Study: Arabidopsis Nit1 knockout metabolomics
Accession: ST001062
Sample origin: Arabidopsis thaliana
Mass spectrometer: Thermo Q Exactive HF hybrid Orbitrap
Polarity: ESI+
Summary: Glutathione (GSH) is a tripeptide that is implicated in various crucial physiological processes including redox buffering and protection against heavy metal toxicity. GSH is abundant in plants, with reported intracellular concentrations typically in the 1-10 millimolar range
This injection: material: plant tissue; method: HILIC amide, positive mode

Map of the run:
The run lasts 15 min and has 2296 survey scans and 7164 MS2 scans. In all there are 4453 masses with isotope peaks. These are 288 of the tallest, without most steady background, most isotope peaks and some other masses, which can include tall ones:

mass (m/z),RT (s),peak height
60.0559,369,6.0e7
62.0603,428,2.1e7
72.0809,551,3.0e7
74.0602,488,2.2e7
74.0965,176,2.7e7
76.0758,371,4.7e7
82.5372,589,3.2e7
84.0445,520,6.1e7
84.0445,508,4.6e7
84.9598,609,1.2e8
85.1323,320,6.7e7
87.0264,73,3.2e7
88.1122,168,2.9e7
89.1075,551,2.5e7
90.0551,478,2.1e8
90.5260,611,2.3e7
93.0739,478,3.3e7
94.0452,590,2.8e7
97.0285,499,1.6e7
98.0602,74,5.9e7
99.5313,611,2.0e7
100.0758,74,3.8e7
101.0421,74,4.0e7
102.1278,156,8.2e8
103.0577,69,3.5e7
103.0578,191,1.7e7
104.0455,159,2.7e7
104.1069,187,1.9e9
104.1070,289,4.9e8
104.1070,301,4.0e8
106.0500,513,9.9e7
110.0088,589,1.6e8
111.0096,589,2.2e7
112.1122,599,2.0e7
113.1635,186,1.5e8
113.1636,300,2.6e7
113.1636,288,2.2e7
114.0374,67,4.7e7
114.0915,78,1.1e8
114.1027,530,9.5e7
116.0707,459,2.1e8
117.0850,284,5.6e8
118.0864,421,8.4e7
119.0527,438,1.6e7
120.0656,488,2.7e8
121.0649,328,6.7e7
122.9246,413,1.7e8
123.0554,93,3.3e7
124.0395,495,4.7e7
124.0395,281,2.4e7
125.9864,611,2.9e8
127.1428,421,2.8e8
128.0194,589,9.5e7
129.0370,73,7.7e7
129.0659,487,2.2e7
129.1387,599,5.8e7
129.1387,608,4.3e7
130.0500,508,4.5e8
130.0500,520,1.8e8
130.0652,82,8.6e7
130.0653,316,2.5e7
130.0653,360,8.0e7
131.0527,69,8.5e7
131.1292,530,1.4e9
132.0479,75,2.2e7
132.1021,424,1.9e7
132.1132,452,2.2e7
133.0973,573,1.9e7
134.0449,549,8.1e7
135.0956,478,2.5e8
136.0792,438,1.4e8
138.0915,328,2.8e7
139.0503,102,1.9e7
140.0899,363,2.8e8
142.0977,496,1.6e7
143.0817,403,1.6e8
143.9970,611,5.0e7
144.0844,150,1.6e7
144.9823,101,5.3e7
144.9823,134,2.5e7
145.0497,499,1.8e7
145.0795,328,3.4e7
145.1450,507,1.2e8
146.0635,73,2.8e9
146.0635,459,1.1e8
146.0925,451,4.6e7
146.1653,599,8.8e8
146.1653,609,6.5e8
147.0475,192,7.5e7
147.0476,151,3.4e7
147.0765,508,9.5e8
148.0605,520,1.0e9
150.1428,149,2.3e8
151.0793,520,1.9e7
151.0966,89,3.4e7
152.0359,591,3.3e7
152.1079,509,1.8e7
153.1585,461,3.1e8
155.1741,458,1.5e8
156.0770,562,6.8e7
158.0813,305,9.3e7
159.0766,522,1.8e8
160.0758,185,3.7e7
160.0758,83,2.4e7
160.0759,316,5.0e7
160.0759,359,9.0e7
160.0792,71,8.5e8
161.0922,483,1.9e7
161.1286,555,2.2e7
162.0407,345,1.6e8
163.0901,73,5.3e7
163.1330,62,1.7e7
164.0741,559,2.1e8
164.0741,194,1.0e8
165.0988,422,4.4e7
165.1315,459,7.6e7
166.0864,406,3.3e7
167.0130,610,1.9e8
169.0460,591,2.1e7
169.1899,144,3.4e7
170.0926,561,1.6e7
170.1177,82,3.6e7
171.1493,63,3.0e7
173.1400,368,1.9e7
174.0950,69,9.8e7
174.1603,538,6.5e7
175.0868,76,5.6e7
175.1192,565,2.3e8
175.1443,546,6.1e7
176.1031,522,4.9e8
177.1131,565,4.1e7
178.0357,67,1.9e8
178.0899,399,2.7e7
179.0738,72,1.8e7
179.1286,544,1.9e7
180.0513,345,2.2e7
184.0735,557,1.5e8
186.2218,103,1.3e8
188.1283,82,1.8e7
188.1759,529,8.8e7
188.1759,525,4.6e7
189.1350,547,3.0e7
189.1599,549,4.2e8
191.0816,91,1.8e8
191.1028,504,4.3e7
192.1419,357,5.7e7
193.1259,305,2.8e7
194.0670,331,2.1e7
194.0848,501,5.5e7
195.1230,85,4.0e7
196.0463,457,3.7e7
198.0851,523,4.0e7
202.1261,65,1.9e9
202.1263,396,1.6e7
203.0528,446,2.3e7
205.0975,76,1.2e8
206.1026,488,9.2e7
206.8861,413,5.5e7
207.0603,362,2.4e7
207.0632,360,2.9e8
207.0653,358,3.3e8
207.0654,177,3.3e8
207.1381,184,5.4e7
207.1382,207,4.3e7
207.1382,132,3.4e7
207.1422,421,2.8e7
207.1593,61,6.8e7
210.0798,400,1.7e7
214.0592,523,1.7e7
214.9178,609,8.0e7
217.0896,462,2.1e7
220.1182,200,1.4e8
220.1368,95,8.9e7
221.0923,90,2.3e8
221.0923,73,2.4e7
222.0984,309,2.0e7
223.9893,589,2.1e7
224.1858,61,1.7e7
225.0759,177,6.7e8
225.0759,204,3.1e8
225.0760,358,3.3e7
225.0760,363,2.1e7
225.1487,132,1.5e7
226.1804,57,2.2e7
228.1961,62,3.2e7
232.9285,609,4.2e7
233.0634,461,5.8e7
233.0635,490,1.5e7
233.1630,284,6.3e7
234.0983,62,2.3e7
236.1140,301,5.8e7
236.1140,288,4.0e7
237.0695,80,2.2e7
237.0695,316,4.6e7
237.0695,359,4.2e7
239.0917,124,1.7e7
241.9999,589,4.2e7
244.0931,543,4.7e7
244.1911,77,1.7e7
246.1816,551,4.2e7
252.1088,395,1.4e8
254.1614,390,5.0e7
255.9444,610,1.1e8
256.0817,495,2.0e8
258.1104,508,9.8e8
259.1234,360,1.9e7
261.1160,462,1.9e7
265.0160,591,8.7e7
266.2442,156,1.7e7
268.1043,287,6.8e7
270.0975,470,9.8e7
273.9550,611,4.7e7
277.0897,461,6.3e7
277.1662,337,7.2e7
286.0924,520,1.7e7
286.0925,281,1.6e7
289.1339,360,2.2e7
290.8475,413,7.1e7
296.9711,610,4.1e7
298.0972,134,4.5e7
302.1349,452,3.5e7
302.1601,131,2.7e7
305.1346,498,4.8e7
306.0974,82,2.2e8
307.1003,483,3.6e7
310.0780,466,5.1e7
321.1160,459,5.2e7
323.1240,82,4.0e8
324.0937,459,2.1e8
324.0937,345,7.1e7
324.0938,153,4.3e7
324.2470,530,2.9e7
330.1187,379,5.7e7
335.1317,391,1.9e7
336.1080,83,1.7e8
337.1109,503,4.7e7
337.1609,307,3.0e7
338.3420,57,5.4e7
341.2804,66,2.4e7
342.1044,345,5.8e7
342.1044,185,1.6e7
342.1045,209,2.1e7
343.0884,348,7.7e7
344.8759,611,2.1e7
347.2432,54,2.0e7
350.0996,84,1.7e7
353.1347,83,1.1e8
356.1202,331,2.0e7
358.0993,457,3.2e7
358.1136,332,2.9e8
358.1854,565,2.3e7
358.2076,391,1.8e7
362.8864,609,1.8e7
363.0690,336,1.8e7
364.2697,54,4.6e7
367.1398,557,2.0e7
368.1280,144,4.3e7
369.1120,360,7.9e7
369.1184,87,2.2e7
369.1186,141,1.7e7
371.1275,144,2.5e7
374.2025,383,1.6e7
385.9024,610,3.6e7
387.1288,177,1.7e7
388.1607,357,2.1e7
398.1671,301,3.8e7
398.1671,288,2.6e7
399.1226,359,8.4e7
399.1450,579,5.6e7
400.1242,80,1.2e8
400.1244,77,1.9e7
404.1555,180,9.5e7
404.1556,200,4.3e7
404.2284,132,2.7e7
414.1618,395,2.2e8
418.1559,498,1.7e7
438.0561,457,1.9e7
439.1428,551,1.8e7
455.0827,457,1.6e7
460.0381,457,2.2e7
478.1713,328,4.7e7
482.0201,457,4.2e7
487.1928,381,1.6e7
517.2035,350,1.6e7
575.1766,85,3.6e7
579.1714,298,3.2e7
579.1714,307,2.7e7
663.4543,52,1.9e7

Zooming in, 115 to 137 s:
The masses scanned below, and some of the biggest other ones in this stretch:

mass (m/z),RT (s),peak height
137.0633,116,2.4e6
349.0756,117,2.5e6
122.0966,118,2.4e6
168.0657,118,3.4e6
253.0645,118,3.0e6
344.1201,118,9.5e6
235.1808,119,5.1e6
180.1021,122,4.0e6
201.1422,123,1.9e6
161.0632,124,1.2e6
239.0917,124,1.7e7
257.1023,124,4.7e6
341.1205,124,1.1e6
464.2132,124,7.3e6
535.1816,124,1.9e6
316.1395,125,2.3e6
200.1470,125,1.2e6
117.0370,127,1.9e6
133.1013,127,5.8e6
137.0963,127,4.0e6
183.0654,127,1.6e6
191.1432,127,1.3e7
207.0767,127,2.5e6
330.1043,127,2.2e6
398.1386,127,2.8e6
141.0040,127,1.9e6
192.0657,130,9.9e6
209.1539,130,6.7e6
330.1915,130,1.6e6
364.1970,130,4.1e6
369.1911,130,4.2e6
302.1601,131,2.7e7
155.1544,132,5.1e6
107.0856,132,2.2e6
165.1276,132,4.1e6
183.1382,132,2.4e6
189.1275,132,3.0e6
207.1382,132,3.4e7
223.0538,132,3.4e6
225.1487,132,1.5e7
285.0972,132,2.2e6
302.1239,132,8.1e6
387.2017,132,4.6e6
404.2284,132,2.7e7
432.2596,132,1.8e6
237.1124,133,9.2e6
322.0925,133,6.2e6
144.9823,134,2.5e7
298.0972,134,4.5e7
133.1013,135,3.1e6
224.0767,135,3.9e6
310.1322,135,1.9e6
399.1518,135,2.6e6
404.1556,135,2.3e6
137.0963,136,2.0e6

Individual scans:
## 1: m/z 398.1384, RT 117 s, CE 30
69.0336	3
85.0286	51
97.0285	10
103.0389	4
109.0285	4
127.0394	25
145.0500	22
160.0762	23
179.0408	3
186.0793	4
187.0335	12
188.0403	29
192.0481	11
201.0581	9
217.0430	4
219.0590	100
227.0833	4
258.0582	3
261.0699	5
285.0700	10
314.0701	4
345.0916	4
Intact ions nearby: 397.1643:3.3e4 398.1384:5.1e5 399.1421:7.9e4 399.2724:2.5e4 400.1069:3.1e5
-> Likely formula C17H20N2O6S ([M+NH4]+, ion C17H24N3O6S+). This scan alone may not settle the call. (p = 0.76).
Assigned peaks: 345.0916 = C17H17N2O4S+ (loss of 2 H2O + NH3); 285.0700 = C15H13N2O2S+; 261.0699 = C13H13N2O2S+; 219.0590 = C11H11N2OS+; 201.0581 = C9H13O3S+; 192.0481 = C10H10NOS+; 188.0403 = C10H8N2S+•; 187.0335 = C10H7N2S+; 160.0762 = C10H10NO+; 145.0500 = C6H9O4+; 127.0394 = C6H7O3+; 109.0285 = C6H5O2+; 103.0389 = C4H7O3+; 97.0285 = C5H5O2+; 85.0286 = C4H5O2+

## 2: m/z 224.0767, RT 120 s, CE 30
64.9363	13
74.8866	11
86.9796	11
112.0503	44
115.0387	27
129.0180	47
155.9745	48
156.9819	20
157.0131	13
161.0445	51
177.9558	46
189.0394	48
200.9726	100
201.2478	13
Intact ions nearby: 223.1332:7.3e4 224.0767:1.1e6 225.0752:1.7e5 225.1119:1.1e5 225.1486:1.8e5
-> Likely formula C7H10O7 ([M+NH4]+, ion C7H14NO7+).

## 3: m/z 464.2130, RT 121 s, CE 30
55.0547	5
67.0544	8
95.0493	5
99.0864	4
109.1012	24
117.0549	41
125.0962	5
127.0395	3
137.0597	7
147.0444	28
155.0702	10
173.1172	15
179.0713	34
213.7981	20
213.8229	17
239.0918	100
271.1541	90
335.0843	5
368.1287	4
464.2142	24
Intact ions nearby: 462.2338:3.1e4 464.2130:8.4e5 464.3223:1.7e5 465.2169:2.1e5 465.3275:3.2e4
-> Tentative composition C20H34NO11+. (p = 0.66).
Assigned peaks: 464.2142 = precursor; 271.1541 = C14H23O5+; 239.0918 = C12H15O5+; 179.0713 = C10H11O3+; 173.1172 = C9H17O3+; 155.0702 = C8H11O3+; 147.0444 = C9H7O2+; 137.0597 = C8H9O2+; 125.0962 = C8H13O+; 117.0549 = C5H9O3+; 109.1012 = C8H13+; 95.0493 = C6H7O+; 67.0544 = C5H7+; 55.0547 = C4H7+

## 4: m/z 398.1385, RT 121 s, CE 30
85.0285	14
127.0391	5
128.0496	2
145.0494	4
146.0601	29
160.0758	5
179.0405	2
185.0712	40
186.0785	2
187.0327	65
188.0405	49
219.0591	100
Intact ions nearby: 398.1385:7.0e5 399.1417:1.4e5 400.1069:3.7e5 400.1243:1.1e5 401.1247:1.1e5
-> Likely formula C17H20N2O6S ([M+NH4]+, ion C17H24N3O6S+). (p = 0.81).
Assigned peaks: 219.0591 = C11H11N2OS+; 188.0405 = C10H8N2S+•; 187.0327 = C10H7N2S+; 185.0712 = C11H9N2O+; 160.0758 = C10H10NO+; 146.0601 = C9H8NO+; 145.0494 = C6H9O4+; 127.0391 = C6H7O3+; 85.0285 = C4H5O2+

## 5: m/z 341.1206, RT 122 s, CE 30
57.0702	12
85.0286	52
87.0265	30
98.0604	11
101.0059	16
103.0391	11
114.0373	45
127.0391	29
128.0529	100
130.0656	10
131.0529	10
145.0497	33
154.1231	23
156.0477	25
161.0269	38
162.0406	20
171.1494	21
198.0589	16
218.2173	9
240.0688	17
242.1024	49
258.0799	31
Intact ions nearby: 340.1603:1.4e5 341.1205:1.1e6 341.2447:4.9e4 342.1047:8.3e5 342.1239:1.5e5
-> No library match. Tentative formulas, best first: C12H25N2O5S2+, score 0.16. Low-mass fragments fit 154.1231 C9H16NO+, 145.0497 C6H9O4+, 130.0656 C9H8N+, 127.0391 C6H7O3+, 103.0391 C4H7O3+, 98.0604 C5H8NO+, 85.0286 C4H5O2+, 57.0702 C4H9+.

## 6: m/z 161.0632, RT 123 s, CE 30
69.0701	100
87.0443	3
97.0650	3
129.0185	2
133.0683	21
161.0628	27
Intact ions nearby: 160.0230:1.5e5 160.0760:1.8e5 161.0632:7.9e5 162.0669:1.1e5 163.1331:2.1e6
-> Tentative composition C7H13O2S+. (p = 0.67).
Assigned peaks: 161.0628 = precursor; 133.0683 = C6H13OS+ (loss of CO); 69.0701 = C5H9+ (loss of C2H4O2S)

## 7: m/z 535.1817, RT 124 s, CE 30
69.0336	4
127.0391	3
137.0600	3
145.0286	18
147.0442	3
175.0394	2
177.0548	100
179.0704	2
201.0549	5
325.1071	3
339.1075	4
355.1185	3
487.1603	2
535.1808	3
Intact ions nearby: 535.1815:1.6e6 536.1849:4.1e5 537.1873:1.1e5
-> The ion is C26H31O12+. (p = 0.99).
Assigned peaks: 535.1808 = precursor; 339.1075 = C16H19O8+; 201.0549 = C12H9O3+; 177.0548 = C10H9O3+; 145.0286 = C9H5O2+

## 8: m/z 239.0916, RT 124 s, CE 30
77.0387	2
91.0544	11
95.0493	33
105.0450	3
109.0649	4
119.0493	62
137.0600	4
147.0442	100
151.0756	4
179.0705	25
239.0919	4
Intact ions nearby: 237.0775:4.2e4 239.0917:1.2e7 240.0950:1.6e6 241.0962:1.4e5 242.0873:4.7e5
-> The ion is C12H15O5+. (p = 1.00).
Assigned peaks: 239.0919 = precursor; 179.0705 = C10H11O3+ (loss of C2H4O2); 147.0442 = C9H7O2+ (loss of C3H8O3); 137.0600 = C8H9O2+; 119.0493 = C8H7O+; 95.0493 = C6H7O+; 91.0544 = C7H7+

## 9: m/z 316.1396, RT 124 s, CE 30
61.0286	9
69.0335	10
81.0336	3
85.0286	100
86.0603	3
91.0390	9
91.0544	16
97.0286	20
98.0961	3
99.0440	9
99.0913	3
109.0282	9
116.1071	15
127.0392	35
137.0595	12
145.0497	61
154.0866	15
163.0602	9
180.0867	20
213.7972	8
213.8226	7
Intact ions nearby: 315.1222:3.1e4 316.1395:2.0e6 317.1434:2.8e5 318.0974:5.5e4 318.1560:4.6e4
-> The ion is C14H22NO7+. (p = 1.00).
Assigned peaks: 180.0867 = C6H14NO5+; 163.0602 = C6H11O5+; 154.0866 = C8H12NO2+; 145.0497 = C6H9O4+; 137.0595 = C8H9O2+; 127.0392 = C6H7O3+; 109.0282 = C6H5O2+; 99.0440 = C5H7O2+; 97.0286 = C5H5O2+; 91.0544 = C7H7+; 91.0390 = C3H7O3+; 85.0286 = C4H5O2+; 69.0335 = C4H5O+; 61.0286 = C2H5O2+

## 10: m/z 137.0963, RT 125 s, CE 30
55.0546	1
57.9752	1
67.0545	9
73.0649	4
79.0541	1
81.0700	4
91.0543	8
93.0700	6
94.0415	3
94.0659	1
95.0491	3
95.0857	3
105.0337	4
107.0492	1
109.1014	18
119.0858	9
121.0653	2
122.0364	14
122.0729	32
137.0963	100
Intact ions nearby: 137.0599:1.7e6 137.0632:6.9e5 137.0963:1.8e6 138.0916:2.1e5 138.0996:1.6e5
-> Likely formula C9H12O ([M+H]+, ion C9H13O+). (p = 0.96).
Candidates for C9H12O [M+H]+, with the chance of each: Mesitol, Cc1cc(C)c(O)c(C)c1: 0.23; 2,4,4-trimethylcyclohexa-2,5-dien-1-one, CC1=CC(C)(C)C=CC1=O: 0.20; 2,3,6-Trimethylphenol, Cc1ccc(C)c(O)c1C: 0.06; 3,4,5-trimethylphenol, Cc1cc(O)cc(C)c1C: 0.05; 2,3,5-trimethylphenol, Cc1cc(C)c(C)c(O)c1: 0.04; something else: 0.42
Assigned peaks: 137.0963 = precursor; 122.0729 = C8H10O+•; 121.0653 = C8H9O+ (loss of CH4); 119.0858 = C9H11+ (loss of H2O); 109.1014 = C8H13+ (loss of CO); 107.0492 = C7H7O+ (loss of C2H6); 95.0857 = C7H11+ (loss of C2H2O); 95.0491 = C6H7O+ (loss of C3H6); 93.0700 = C7H9+ (loss of C2H4O); 91.0543 = C7H7+ (loss of C2H6O); 81.0700 = C6H9+ (loss of C3H4O); 73.0649 = C4H9O+ (loss of C5H4); 67.0545 = C5H7+ (loss of C4H6O); 55.0546 = C4H7+ (loss of C5H6O)

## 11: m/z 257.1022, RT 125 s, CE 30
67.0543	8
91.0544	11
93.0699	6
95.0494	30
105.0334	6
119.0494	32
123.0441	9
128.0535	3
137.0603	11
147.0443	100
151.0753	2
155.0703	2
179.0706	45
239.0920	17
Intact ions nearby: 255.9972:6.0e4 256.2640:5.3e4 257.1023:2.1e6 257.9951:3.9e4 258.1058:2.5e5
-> Likely formula C12H16O6 ([M+H]+, ion C12H17O6+). (p = 0.93).
Assigned peaks: 239.0920 = C12H15O5+ (loss of H2O); 179.0706 = C10H11O3+ (loss of C2H6O3); 147.0443 = C9H7O2+; 137.0603 = C8H9O2+; 123.0441 = C7H7O2+; 119.0494 = C8H7O+; 105.0334 = C7H5O+; 95.0494 = C6H7O+; 93.0699 = C7H9+; 91.0544 = C7H7+; 67.0543 = C5H7+

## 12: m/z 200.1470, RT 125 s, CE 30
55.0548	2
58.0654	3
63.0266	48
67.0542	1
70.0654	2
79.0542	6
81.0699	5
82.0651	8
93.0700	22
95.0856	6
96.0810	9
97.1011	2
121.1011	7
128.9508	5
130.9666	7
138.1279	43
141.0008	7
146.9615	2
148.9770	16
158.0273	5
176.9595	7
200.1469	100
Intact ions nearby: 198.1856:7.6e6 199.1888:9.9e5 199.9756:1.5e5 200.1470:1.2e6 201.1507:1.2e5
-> Tentative composition C11H22NS+. (p = 0.62).
Candidates for C11H22NS [M]+, with the chance of each: C[S+](C)CCCCCCCCC#N (in silico): 0.11; something else: 0.89
Assigned peaks: 200.1469 = precursor; 138.1279 = C9H16N+ (loss of C2H6S); 121.1011 = C9H13+; 96.0810 = C6H10N+; 95.0856 = C7H11+; 93.0700 = C7H9+; 82.0651 = C5H8N+; 81.0699 = C6H9+; 79.0542 = C6H7+; 63.0266 = C2H7S+; 58.0654 = C3H8N+; 55.0548 = C4H7+

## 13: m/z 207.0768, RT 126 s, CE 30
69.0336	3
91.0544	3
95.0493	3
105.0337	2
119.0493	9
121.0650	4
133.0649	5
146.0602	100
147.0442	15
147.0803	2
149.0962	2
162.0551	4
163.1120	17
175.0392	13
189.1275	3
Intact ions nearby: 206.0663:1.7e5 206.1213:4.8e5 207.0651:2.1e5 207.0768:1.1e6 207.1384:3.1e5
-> Likely formula C10H10N2O3 ([M+H]+, ion C10H11N2O3+). (p = 0.83).
Assigned peaks: 147.0442 = C9H7O2+ (loss of CH4N2O); 146.0602 = C9H8NO+ (loss of CH3NO2); 133.0649 = C9H9O+ (loss of CH2N2O2); 121.0650 = C8H9O+ (loss of C2H2N2O2); 119.0493 = C8H7O+ (loss of C2H4N2O2)

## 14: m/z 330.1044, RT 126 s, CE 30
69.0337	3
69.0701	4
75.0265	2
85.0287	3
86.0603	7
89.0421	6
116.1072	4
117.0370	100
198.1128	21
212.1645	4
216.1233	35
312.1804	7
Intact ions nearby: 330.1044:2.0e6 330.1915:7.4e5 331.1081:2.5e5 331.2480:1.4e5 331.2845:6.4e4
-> Tentative composition C11H24NO6S2+. (p = 0.58).
Assigned peaks: 216.1233 = C10H18NO4+; 198.1128 = C10H16NO3+; 117.0370 = C5H9OS+; 89.0421 = C4H9S+; 69.0701 = C5H9+

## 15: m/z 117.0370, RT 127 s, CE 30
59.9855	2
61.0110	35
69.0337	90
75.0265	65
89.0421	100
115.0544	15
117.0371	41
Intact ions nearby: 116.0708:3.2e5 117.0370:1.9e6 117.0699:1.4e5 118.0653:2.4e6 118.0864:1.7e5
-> Elutes with scan 14, whose fragments include this mass, so it may be a piece broken off in the ion source. Going by this scan only: The ion is C5H9OS+. (p = 1.00).
Assigned peaks: 117.0371 = precursor; 89.0421 = C4H9S+ (loss of CO); 75.0265 = C3H7S+ (loss of C2H2O); 69.0337 = C4H5O+ (loss of CH4S); 61.0110 = C2H5S+ (loss of C3H4O)

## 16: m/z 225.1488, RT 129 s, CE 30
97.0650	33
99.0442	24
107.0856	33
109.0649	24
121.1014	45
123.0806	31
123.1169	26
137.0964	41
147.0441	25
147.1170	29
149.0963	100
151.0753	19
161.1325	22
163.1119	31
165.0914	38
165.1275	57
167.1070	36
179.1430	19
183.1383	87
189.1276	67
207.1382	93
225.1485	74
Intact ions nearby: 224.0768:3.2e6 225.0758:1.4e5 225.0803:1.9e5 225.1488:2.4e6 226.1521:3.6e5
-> The ion is C13H21O3+. (p = 1.00).
Assigned peaks: 225.1485 = precursor; 207.1382 = C13H19O2+ (loss of H2O); 189.1276 = C13H17O+ (loss of 2 H2O); 183.1383 = C11H19O2+ (loss of C2H2O); 179.1430 = C12H19O+ (loss of CH2O2); 167.1070 = C10H15O2+ (loss of C3H6O); 165.1275 = C11H17O+ (loss of C2H4O2); 165.0914 = C10H13O2+ (loss of C3H8O); 163.1119 = C11H15O+ (loss of C2H6O2); 161.1325 = C12H17+ (loss of CH2O2 + H2O); 151.0753 = C9H11O2+ (loss of C4H10O); 149.0963 = C10H13O+ (loss of C3H8O2); 147.1170 = C11H15+ (loss of C2H6O3); 137.0964 = C9H13O+ (loss of C4H8O2); 123.1169 = C9H15+; 123.0806 = C8H11O+; 121.1014 = C9H13+; 109.0649 = C7H9O+; 107.0856 = C8H11+; 99.0442 = C5H7O2+; 97.0650 = C6H9O+

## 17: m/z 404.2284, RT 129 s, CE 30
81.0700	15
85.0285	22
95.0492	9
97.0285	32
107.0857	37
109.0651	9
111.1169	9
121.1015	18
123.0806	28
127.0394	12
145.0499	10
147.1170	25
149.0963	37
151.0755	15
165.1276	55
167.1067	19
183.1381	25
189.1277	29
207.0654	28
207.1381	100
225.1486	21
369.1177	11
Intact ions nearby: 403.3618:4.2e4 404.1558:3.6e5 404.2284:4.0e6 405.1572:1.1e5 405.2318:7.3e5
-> Likely formula C19H30O8 ([M+NH4]+, ion C19H34NO8+). (p = 0.99).
Assigned peaks: 225.1486 = C13H21O3+; 207.1381 = C13H19O2+; 207.0654 = C11H11O4+; 189.1277 = C13H17O+; 183.1381 = C11H19O2+; 167.1067 = C10H15O2+; 165.1276 = C11H17O+; 151.0755 = C9H11O2+; 149.0963 = C10H13O+; 147.1170 = C11H15+; 145.0499 = C6H9O4+; 127.0394 = C6H7O3+; 123.0806 = C8H11O+; 121.1015 = C9H13+; 111.1169 = C8H15+; 109.0651 = C7H9O+; 107.0857 = C8H11+; 97.0285 = C5H5O2+; 95.0492 = C6H7O+; 85.0285 = C4H5O2+; 81.0700 = C6H9+

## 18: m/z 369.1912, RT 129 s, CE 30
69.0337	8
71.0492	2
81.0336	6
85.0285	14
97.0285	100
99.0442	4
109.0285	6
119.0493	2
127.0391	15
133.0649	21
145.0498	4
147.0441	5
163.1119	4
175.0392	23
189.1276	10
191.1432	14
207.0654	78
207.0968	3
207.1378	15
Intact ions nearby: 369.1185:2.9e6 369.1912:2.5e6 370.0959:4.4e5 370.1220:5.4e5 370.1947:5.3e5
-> Tentative composition C19H29O7+. (p = 0.81) The spectrum may be mixed.
Assigned peaks: 207.1378 = C13H19O2+; 207.0654 = C11H11O4+; 191.1432 = C13H19O+; 189.1276 = C13H17O+; 175.0392 = C10H7O3+; 163.1119 = C11H15O+; 147.0441 = C9H7O2+; 133.0649 = C9H9O+; 127.0391 = C6H7O3+; 109.0285 = C6H5O2+; 97.0285 = C5H5O2+; 85.0285 = C4H5O2+; 81.0336 = C5H5O+; 69.0337 = C4H5O+

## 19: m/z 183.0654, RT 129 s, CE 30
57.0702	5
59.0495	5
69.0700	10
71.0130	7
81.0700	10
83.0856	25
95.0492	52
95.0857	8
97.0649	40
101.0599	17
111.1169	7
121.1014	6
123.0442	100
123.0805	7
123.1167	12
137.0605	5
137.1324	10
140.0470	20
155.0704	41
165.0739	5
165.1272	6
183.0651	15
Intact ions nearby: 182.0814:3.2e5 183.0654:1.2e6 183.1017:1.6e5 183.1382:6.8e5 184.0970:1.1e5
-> Likely formula C9H10O4 ([M+H]+, ion C9H11O4+). (p = 0.94).
Assigned peaks: 183.0651 = precursor; 155.0704 = C8H11O3+ (loss of CO); 140.0470 = C7H8O3+•; 137.0605 = C8H9O2+ (loss of CH2O2); 123.0442 = C7H7O2+ (loss of C2H4O2); 101.0599 = C5H9O2+ (loss of C4H2O2); 97.0649 = C6H9O+ (loss of C3H2O3); 95.0857 = C7H11+ (loss of C2O4); 95.0492 = C6H7O+ (loss of C3H4O3); 83.0856 = C6H11+ (loss of C3O4); 81.0700 = C6H9+; 71.0130 = C3H3O2+; 69.0700 = C5H9+; 59.0495 = C3H7O+

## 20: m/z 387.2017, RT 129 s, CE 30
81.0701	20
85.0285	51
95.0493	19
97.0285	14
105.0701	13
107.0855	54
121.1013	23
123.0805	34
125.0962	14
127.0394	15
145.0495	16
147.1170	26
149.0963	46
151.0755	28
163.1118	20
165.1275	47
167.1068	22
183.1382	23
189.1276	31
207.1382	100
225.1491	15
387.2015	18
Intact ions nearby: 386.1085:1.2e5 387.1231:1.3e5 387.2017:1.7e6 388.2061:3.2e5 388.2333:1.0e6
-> The ion is C19H31O8+. (p = 1.00).
Assigned peaks: 387.2015 = precursor; 225.1491 = C13H21O3+; 207.1382 = C13H19O2+; 189.1276 = C13H17O+; 183.1382 = C11H19O2+; 167.1068 = C10H15O2+; 165.1275 = C11H17O+; 163.1118 = C11H15O+; 151.0755 = C9H11O2+; 149.0963 = C10H13O+; 147.1170 = C11H15+; 145.0495 = C6H9O4+; 127.0394 = C6H7O3+; 125.0962 = C8H13O+; 123.0805 = C8H11O+; 121.1013 = C9H13+; 107.0855 = C8H11+; 105.0701 = C8H9+; 97.0285 = C5H5O2+; 95.0493 = C6H7O+; 85.0285 = C4H5O2+; 81.0701 = C6H9+

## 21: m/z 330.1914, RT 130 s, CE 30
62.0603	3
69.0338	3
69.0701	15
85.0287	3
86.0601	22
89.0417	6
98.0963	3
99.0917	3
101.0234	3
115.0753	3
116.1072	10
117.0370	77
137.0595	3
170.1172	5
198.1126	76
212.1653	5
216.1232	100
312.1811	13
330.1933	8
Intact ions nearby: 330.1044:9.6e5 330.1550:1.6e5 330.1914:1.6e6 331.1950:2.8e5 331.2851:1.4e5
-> Likely formula C16H27NO6 ([M+H]+, ion C16H28NO6+). (p = 0.71).
Assigned peaks: 330.1933 = precursor; 312.1811 = C16H26NO5+ (loss of H2O); 216.1232 = C10H18NO4+; 212.1653 = C12H22NO2+; 198.1126 = C10H16NO3+; 170.1172 = C9H16NO2+; 116.1072 = C6H14NO+; 86.0601 = C4H8NO+; 69.0701 = C5H9+

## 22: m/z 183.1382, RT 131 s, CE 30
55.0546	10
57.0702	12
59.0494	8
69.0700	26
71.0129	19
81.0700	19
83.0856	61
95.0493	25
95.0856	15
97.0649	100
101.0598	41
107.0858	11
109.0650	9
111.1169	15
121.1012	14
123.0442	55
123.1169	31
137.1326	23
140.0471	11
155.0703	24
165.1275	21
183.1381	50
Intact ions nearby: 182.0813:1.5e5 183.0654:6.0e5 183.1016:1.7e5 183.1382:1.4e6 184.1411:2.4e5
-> Appears at about the same time as scan 17, which has this ion among its fragments, so it may be a piece formed before the scan. From this scan alone: Likely formula C11H18O2 ([M+H]+, ion C11H19O2+). (p = 0.82).
Assigned peaks: 183.1381 = precursor; 165.1275 = C11H17O+ (loss of H2O); 137.1326 = C10H17+ (loss of CH2O2); 123.1169 = C9H15+ (loss of C2H4O2); 121.1012 = C9H13+ (loss of C2H6O2); 111.1169 = C8H15+ (loss of C3H4O2); 109.0650 = C7H9O+ (loss of C4H10O); 107.0858 = C8H11+ (loss of C3H8O2); 101.0598 = C5H9O2+ (loss of C6H10); 97.0649 = C6H9O+ (loss of C5H10O); 95.0856 = C7H11+ (loss of C4H8O2); 95.0493 = C6H7O+ (loss of C5H12O); 83.0856 = C6H11+; 81.0700 = C6H9+; 71.0129 = C3H3O2+; 69.0700 = C5H9+; 59.0494 = C3H7O+; 57.0702 = C4H9+; 55.0546 = C4H7+

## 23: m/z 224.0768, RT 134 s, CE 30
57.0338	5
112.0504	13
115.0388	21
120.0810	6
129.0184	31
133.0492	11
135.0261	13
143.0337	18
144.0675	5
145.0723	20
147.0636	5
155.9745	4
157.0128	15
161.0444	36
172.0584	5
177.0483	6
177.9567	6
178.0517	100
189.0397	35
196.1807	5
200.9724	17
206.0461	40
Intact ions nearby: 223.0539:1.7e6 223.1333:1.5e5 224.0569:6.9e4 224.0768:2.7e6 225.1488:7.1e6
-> Likely formula C7H10O7 ([M+NH4]+, ion C7H14NO7+).

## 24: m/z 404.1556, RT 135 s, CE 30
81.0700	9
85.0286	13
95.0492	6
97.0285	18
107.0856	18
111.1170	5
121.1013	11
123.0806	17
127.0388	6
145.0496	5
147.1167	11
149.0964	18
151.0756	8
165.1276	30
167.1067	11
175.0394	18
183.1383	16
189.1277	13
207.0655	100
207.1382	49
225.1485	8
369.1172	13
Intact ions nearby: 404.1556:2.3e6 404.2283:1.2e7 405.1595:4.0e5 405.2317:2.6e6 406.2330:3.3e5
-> [M+NH4]+ of C17H22O10; a weak lead is Sinapoylhexoside, COc1cc(C=CC(=O)OC2OC(CO)C(O)C(O)C2O)cc(OC)c1O or something close to it. (p = 0.54) The spectrum may be mixed.
Assigned peaks: 225.1485 = C13H21O3+; 207.1382 = C13H19O2+; 207.0655 = C11H11O4+; 189.1277 = C13H17O+; 183.1383 = C11H19O2+; 175.0394 = C10H7O3+; 167.1067 = C10H15O2+; 165.1276 = C11H17O+; 151.0756 = C9H11O2+; 149.0964 = C10H13O+; 147.1167 = C11H15+; 145.0496 = C6H9O4+; 127.0388 = C6H7O3+; 123.0806 = C8H11O+; 121.1013 = C9H13+; 111.1170 = C8H15+; 107.0856 = C8H11+; 97.0285 = C5H5O2+; 95.0492 = C6H7O+; 85.0286 = C4H5O2+; 81.0700 = C6H9+

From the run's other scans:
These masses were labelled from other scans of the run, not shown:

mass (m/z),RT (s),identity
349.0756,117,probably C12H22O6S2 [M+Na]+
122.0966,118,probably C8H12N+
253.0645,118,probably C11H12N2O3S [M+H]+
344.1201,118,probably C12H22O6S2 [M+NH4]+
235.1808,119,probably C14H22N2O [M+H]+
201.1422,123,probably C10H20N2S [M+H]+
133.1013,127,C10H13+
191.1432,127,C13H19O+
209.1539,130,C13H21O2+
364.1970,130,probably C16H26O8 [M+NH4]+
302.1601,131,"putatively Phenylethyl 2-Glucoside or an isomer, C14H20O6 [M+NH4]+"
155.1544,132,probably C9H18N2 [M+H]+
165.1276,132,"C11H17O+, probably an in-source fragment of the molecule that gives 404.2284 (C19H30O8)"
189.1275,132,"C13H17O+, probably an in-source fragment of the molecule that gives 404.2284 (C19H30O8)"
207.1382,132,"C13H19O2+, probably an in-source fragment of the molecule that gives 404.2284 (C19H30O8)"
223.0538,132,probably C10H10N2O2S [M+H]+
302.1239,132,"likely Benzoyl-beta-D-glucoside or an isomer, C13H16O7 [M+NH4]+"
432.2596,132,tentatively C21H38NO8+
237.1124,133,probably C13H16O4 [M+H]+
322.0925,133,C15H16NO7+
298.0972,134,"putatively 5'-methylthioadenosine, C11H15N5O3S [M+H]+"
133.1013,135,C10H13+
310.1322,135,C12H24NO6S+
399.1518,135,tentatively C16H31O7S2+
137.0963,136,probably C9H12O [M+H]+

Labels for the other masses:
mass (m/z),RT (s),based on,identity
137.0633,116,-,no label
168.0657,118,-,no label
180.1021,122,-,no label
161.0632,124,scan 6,tentatively C7H13O2S+
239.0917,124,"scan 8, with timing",probably [M+H-H2O]+ of the molecule that gives 257.1023 (C12H16O6)
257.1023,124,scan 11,probably C12H16O6 [M+H]+
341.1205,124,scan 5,no label
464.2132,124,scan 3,tentatively C20H34NO11+
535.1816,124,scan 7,C26H31O12+
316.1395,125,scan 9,C14H22NO7+
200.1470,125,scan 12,tentatively C11H22NS+
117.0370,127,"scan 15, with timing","C5H9OS+, probably an in-source fragment of the molecule that gives 330.1043 (tentatively C11H24NO6S2+)"
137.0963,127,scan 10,probably C9H12O [M+H]+
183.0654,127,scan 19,probably C9H10O4 [M+H]+
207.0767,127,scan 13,probably C10H10N2O3 [M+H]+
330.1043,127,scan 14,tentatively C11H24NO6S2+
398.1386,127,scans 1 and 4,probably C17H20N2O6S [M+NH4]+
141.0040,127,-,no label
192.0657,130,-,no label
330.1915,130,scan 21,probably C16H27NO6 [M+H]+
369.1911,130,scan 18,tentatively C19H29O7+ (the spectrum may be mixed)
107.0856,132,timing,probably an in-source fragment of the molecule that gives 404.2284 (C19H30O8)
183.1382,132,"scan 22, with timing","C11H19O2+, probably an in-source fragment of the molecule that gives 404.2284 (C19H30O8)"
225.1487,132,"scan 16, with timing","C13H21O3+, probably an in-source fragment of the molecule that gives 404.2284 (C19H30O8)"
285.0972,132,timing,probably [M+H]+ of the molecule that gives 302.1239 (likely Benzoyl-beta-D-glucoside or an isomer)
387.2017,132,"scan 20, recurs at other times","C19H31O8+ (perhaps background, or a peak's tail)"
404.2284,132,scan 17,probably C19H30O8 [M+NH4]+
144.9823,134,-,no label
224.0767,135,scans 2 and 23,probably C7H10O7 [M+NH4]+
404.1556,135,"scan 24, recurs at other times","tentatively Sinapoylhexoside or an isomer, C17H22O10 [M+NH4]+ (the spectrum may be mixed) (perhaps background, or a peak's tail)"

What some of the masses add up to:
- At 124 s, 2 masses probably come from one molecule, C12H16O6: 257.1023 [M+H]+ and 239.0917 [M+H-H2O]+.
- At 132 s, 2 masses probably come from one molecule, likely Benzoyl-beta-D-glucoside or an isomer (C13H16O7): 302.1239 [M+NH4]+ and 285.0972 [M+H]+.
- At 132 s, 7 masses probably come from one molecule, C19H30O8: 404.2284 [M+NH4]+, 107.0856 fragment, 165.1276 fragment, 183.1382 fragment, 189.1275 fragment, 207.1382 fragment and 225.1487 fragment.